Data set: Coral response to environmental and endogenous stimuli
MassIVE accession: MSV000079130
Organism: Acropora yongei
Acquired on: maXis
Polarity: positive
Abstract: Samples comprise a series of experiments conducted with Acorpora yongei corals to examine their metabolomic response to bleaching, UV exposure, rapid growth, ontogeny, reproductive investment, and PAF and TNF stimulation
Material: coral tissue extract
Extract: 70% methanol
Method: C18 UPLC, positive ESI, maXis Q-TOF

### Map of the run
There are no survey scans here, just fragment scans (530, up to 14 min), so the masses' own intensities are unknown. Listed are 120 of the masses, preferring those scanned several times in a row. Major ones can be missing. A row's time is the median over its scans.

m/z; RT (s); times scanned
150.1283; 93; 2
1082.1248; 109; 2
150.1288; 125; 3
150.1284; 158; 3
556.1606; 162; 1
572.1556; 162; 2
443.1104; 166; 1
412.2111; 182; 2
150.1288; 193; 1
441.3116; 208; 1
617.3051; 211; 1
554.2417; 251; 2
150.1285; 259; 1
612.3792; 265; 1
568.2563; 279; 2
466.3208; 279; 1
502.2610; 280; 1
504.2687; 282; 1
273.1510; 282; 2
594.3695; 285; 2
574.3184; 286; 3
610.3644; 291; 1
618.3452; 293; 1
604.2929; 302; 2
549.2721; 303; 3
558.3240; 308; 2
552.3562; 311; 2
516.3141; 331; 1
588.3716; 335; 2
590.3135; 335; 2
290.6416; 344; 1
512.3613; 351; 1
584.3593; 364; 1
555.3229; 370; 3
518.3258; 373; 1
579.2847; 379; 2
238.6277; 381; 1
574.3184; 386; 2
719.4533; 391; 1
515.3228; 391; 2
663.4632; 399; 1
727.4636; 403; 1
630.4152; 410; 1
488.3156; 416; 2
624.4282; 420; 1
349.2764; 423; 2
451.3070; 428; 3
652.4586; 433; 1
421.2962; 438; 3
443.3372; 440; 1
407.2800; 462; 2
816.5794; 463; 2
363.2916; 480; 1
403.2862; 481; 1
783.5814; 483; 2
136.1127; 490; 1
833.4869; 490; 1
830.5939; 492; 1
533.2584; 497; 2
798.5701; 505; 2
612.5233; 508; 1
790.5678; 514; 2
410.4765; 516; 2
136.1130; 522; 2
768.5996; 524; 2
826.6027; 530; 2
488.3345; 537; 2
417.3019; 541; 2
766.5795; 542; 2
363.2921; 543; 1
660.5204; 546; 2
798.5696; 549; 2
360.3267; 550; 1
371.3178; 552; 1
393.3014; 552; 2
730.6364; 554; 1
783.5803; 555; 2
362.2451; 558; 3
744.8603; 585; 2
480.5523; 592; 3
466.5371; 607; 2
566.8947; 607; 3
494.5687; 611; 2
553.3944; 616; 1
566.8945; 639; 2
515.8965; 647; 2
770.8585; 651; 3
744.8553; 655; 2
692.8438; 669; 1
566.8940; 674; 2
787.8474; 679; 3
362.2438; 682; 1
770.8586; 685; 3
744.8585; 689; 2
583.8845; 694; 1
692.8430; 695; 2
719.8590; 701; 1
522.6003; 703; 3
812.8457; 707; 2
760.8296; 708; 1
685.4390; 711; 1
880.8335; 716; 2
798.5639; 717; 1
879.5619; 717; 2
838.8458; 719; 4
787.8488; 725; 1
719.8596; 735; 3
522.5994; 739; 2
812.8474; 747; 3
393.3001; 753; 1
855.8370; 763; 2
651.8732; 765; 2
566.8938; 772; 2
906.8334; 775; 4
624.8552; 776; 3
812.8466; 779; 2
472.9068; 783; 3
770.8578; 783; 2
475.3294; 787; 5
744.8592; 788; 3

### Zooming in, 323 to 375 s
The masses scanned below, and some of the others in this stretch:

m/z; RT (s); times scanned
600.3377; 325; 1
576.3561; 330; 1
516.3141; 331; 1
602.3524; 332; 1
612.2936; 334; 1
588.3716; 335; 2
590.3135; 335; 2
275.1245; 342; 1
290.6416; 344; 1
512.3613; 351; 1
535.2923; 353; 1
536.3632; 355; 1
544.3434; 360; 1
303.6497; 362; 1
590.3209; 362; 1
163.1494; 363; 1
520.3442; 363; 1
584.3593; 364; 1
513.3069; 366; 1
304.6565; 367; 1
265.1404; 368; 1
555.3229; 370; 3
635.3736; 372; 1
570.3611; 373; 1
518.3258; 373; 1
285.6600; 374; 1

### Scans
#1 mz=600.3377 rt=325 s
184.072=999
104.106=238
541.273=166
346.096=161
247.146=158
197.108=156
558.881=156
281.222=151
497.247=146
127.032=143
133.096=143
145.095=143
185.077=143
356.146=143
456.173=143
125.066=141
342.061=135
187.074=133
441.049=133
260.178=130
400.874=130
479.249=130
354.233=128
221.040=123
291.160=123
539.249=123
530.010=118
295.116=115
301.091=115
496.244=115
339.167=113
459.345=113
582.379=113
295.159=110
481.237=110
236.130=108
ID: Best ion formula, uncertain: C30H51NO9P+. This scan alone may not settle the call.
Fragment ions: 104.106 C5H14NO+; 184.072 C5H15NO4P+; 236.130 C13H18NO3+; 281.222 C14H34O3P+; 291.160 C17H23O4+; 295.116 C15H19O6+; 356.146 C13H27NO8P+; 459.345 C29H47O4+; 496.244 C25H39NO7P+; 497.247 C29H38O5P+

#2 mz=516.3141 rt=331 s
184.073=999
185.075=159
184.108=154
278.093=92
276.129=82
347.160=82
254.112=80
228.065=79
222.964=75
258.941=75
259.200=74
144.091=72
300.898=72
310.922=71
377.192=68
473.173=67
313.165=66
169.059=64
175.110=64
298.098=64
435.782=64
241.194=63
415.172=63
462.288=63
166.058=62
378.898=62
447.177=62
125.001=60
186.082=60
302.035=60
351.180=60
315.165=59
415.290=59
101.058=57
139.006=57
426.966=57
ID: Best ion formula, uncertain: C26H47NO7P+. This scan alone may not settle the call.
Fragment ions: 101.058 C5H9O2+; 125.001 C2H6O4P+; 175.110 C12H15O+; 184.073 C5H15NO4P+; 184.108 C6H19NO3P+; 241.194 C18H25+; 347.160 C16H28O6P+

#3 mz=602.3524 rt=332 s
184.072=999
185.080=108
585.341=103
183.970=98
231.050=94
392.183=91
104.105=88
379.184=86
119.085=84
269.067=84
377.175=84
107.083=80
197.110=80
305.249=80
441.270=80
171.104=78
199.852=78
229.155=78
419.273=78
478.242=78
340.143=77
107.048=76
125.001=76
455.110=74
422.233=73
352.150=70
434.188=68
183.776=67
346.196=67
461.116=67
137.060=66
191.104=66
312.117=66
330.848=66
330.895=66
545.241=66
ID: Best ion formula, uncertain: C30H53NO9P+. This scan alone may not settle the call.
Fragment ions: 107.048 C7H7O+; 119.085 C9H11+; 125.001 C2H6O4P+; 137.060 C8H9O2+; 184.072 C5H15NO4P+; 185.080 C9H13O4+; 305.249 C20H33O2+; 346.196 C13H33NO7P+; 352.150 C14H27NO7P+; 377.175 C17H30O7P+; 392.183 C17H31NO7P+; 419.273 C25H40O3P+; 422.233 C19H37NO7P+

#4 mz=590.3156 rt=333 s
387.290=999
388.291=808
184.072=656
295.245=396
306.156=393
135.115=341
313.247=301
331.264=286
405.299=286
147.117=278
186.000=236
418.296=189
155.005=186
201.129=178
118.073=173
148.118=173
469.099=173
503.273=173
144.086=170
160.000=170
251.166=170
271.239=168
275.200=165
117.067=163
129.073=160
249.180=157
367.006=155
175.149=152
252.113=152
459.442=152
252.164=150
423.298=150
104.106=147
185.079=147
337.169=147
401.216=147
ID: C28H49NO10P+; most likely C28H48NO10P as [M+H]+. No structure assigned. This scan alone may not settle the call.
Fragment ions: 104.106 C5H14NO+; 135.115 C10H15+; 147.117 C11H15+; 160.000 CH7NO6P+; 175.149 C13H19+; 184.072 C5H15NO4P+; 201.129 C14H17O+; 271.239 C20H31+; 275.200 C18H27O2+; 295.245 C22H31+; 306.156 C13H24NO7+; 331.264 C22H35O2+; 387.290 C25H39O3+; 405.299 C25H41O4+; 418.296 C25H40NO4+
Chance of each structure for C28H48NO10P [M+H]+: CCCCCc1oc(C=CCCCCCCCCC(=O)OCC(O)COP(=O)(O)OCC(N)C(=O)O)c(C)c1C (in silico) 0.12; not listed 0.88

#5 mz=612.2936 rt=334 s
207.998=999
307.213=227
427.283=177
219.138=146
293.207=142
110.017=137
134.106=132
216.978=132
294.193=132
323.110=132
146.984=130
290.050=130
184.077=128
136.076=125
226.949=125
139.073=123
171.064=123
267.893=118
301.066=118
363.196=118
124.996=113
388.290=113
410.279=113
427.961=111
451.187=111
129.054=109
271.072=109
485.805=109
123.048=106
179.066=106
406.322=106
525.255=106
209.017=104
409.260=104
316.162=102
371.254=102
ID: Elutes with scan 4, and the two masses fit one molecule, C28H48NO10P, as [M+H]+ there and [M+Na]+ here. The ion is then C28H48NNaO10P+.
Fragment ions: 136.076 C8H10NO+; 146.984 C4H4O4P+; 179.066 C8H12NaO3+; 184.077 C12H10NO+; 207.998 C3H8NNaO6P+; 293.207 C16H30NaO3+; 451.187 C21H33NaO7P+

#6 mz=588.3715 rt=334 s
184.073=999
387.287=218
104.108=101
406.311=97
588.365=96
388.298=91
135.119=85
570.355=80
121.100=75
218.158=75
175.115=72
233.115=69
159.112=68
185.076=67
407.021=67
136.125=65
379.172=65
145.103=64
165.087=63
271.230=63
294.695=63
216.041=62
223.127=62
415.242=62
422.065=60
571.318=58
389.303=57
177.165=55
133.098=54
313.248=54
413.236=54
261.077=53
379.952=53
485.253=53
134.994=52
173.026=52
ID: A weak lead: PC 22:3, C30H54NO8P, [M+H]+. This scan alone may not settle the call.
Fragment ions: 104.108 C5H14NO+; 121.100 C9H13+; 177.165 C13H21+; 184.073 C5H15NO4P+; 216.041 C8H11NO4P+; 233.115 C14H17O3+; 261.077 C14H13O5+; 387.287 C25H39O3+; 389.303 C25H41O3+; 415.242 C18H40O8P+; 570.355 C30H53NO7P+ (loss of H2O); 588.365 C30H55NO8P+ precursor

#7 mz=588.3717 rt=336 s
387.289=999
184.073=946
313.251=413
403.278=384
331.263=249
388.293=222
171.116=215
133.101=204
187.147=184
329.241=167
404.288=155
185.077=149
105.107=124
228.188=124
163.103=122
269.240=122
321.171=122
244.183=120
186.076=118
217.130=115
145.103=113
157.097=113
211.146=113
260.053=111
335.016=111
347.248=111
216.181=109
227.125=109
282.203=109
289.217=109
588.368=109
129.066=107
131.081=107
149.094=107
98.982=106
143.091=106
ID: A weak lead: PC 22:3, C30H54NO8P, [M+H]+. This scan alone may not settle the call.
Fragment ions: 133.101 C10H13+; 145.103 C11H13+; 149.094 C10H13O+; 171.116 C13H15+; 184.073 C5H15NO4P+; 187.147 C14H19+; 227.125 C12H19O4+; 282.203 C16H28NO3+; 289.217 C19H29O2+; 313.251 C22H33O+; 321.171 C18H25O5+; 331.263 C22H35O2+; 387.289 C25H39O3+; 404.288 C21H43NO4P+; 588.368 C30H55NO8P+ precursor

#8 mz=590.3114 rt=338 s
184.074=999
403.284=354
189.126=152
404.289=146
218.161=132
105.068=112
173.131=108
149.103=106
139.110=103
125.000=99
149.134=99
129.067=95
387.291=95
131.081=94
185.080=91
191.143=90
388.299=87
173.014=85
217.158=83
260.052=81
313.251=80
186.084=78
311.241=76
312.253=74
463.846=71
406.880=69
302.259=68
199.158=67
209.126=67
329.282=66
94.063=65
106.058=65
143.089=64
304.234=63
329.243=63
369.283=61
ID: C28H49NO10P+; most likely C28H48NO10P as [M+H]+. No structure assigned. This scan alone may not settle the call.
Fragment ions: 105.068 C8H9+; 125.000 C2H6O4P+; 139.110 C9H15O+; 173.131 C13H17+; 185.080 C9H13O4+; 189.126 C13H17O+; 191.143 C13H19O+; 217.158 C15H21O+; 312.253 C18H34NO3+; 313.251 C22H33O+; 329.282 C23H37O+; 387.291 C25H39O3+; 388.299 C21H43NO3P+; 403.284 C25H39O4+
Chance of each structure for C28H48NO10P [M+H]+: CCCCCc1oc(C=CCCCCCCCCC(=O)OCC(O)COP(=O)(O)OCC(N)C(=O)O)c(C)c1C (in silico) 0.12; not listed 0.88

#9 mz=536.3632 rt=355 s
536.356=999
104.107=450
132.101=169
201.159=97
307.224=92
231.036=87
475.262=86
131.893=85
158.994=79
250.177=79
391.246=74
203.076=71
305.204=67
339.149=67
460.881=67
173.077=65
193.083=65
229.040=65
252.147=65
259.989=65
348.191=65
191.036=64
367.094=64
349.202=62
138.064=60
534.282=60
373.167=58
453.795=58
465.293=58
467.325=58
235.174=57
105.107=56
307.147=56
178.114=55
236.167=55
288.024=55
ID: Best ion formula, uncertain: C30H50NO7+. This scan alone may not settle the call.

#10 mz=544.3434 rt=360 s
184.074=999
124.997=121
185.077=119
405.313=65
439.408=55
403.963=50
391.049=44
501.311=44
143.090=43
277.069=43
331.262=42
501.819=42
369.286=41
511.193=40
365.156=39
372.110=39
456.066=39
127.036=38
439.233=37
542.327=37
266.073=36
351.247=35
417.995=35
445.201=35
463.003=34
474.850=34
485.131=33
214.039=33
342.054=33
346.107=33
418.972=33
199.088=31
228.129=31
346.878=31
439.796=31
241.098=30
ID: Best ion formula, uncertain: C28H51NO7P+.
Fragment ions: 331.262 C22H35O2+; 405.313 C22H46O4P+

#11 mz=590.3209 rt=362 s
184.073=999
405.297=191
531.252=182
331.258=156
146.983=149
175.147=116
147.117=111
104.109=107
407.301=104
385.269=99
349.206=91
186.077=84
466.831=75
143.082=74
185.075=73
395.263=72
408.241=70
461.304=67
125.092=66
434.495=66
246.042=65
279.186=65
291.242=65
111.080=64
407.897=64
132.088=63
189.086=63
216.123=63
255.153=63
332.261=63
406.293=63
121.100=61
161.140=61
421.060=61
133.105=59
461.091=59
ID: Best ion formula, uncertain: C30H50NNaO7P+. This scan alone may not settle the call.
Fragment ions: 104.109 C5H14NO+; 111.080 C7H11O+; 125.092 C6H14NaO+; 147.117 C11H15+; 531.252 C27H41NaO7P+ (loss of C3H9N)

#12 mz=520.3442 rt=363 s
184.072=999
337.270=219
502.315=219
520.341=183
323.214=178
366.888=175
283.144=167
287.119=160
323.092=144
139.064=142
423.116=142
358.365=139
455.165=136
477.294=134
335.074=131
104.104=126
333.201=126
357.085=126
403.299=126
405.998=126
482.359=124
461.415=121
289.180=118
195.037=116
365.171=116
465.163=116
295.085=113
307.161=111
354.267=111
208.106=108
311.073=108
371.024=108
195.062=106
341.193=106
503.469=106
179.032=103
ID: Best ion formula, uncertain: C26H51NO7P+. This scan alone may not settle the call.

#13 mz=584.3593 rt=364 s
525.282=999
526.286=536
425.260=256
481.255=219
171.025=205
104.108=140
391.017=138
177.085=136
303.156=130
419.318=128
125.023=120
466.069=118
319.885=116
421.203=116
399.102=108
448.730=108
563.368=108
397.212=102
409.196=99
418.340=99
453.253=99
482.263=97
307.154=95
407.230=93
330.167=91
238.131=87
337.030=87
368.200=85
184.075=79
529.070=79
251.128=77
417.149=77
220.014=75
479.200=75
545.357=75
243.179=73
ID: [M+Na]+ of C32H51NO7; a weak lead is LDGCC 22:6, CCC=CCC=CCC=CCC=CCC=CCC=CCCC(=O)OCC(O)COC(OCC[N+](C)(C)C)C(=O)[O-] or something close to it. Another ion of the same compound would help confirm this.
Fragment ions: 104.108 C5H14NO+; 125.023 C6H5O3+; 171.025 C5H8NaO5+; 184.075 C12H10NO+; 238.131 C9H20NO6+; 251.128 C14H19O4+; 368.200 C17H31NNaO6+; 409.196 C23H30NaO5+; 481.255 C27H38NaO6+; 525.282 C29H42NaO7+ (loss of C3H9N)

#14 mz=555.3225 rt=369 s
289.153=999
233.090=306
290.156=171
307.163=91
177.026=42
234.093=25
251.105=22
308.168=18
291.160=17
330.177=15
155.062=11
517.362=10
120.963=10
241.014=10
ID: Ion formula C24H54NaO8P2+; adduct and structure open.
Fragment ions: 233.090 C8H19NaO4P+; 307.163 C12H29NaO5P+

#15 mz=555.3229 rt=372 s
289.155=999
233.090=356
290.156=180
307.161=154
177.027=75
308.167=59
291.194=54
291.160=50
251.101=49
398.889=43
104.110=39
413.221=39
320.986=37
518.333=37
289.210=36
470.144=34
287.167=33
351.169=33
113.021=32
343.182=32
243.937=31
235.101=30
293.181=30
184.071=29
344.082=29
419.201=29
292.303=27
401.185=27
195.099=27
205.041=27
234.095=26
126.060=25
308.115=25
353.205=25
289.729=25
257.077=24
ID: Ion formula C24H54NaO8P2+; adduct and structure open. This scan alone may not settle the call.
Fragment ions: 177.027 C4H11NaO4P+; 233.090 C8H19NaO4P+; 307.161 C12H29NaO5P+

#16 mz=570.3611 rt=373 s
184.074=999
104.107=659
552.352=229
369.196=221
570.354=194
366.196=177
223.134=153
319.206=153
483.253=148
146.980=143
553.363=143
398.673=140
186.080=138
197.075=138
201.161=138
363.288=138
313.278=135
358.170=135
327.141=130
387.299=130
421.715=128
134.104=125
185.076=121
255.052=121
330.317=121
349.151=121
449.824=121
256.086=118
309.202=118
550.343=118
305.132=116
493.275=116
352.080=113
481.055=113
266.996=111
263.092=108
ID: A weak lead: LPC 22:5, C30H53NO7P, [M]+.

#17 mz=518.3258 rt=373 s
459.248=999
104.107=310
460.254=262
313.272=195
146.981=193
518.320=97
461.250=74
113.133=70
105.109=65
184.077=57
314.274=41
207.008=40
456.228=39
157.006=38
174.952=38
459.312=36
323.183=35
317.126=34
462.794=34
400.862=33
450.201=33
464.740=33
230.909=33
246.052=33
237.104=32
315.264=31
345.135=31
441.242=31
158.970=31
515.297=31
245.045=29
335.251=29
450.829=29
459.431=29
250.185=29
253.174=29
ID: [M+Na]+ of LPC 16:0, C24H50NO7P.
Fragment ions: 104.107 C5H14NO+; 113.133 C8H17+; 146.981 C2H5NaO4P+; 184.077 C12H10NO+; 313.272 C19H37O3+; 459.248 C21H41NaO7P+ (loss of C3H9N); 518.320 C24H50NNaO7P+ precursor

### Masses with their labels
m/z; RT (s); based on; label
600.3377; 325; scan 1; tentatively C30H51NO9P+
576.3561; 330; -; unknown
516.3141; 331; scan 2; tentatively C26H47NO7P+
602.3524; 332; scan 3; tentatively C30H53NO9P+
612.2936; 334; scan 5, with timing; probably [M+Na]+ of the molecule that gives 590.3135 (C28H48NO10P)
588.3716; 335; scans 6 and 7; tentatively PC 22:3, C30H54NO8P [M+H]+
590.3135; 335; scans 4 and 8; probably C28H48NO10P [M+H]+
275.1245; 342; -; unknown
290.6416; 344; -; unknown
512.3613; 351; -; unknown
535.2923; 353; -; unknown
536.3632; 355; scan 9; tentatively C30H50NO7+
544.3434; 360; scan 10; tentatively C28H51NO7P+
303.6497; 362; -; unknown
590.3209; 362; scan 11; tentatively C30H50NNaO7P+
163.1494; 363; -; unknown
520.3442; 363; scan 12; tentatively C26H51NO7P+
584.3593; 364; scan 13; tentatively LDGCC 22:6 or an isomer, C32H51NO7 [M+Na]+
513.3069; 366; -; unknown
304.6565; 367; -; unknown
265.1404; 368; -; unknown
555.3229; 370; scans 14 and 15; C24H54NaO8P2+
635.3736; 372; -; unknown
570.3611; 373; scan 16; tentatively LPC 22:5, C30H53NO7P [M]+
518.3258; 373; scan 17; LPC 16:0, C24H50NO7P [M+Na]+
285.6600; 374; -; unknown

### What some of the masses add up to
- At 335 s, 2 masses probably come from one molecule, C28H48NO10P: 590.3135 [M+H]+ and 612.2936 [M+Na]+.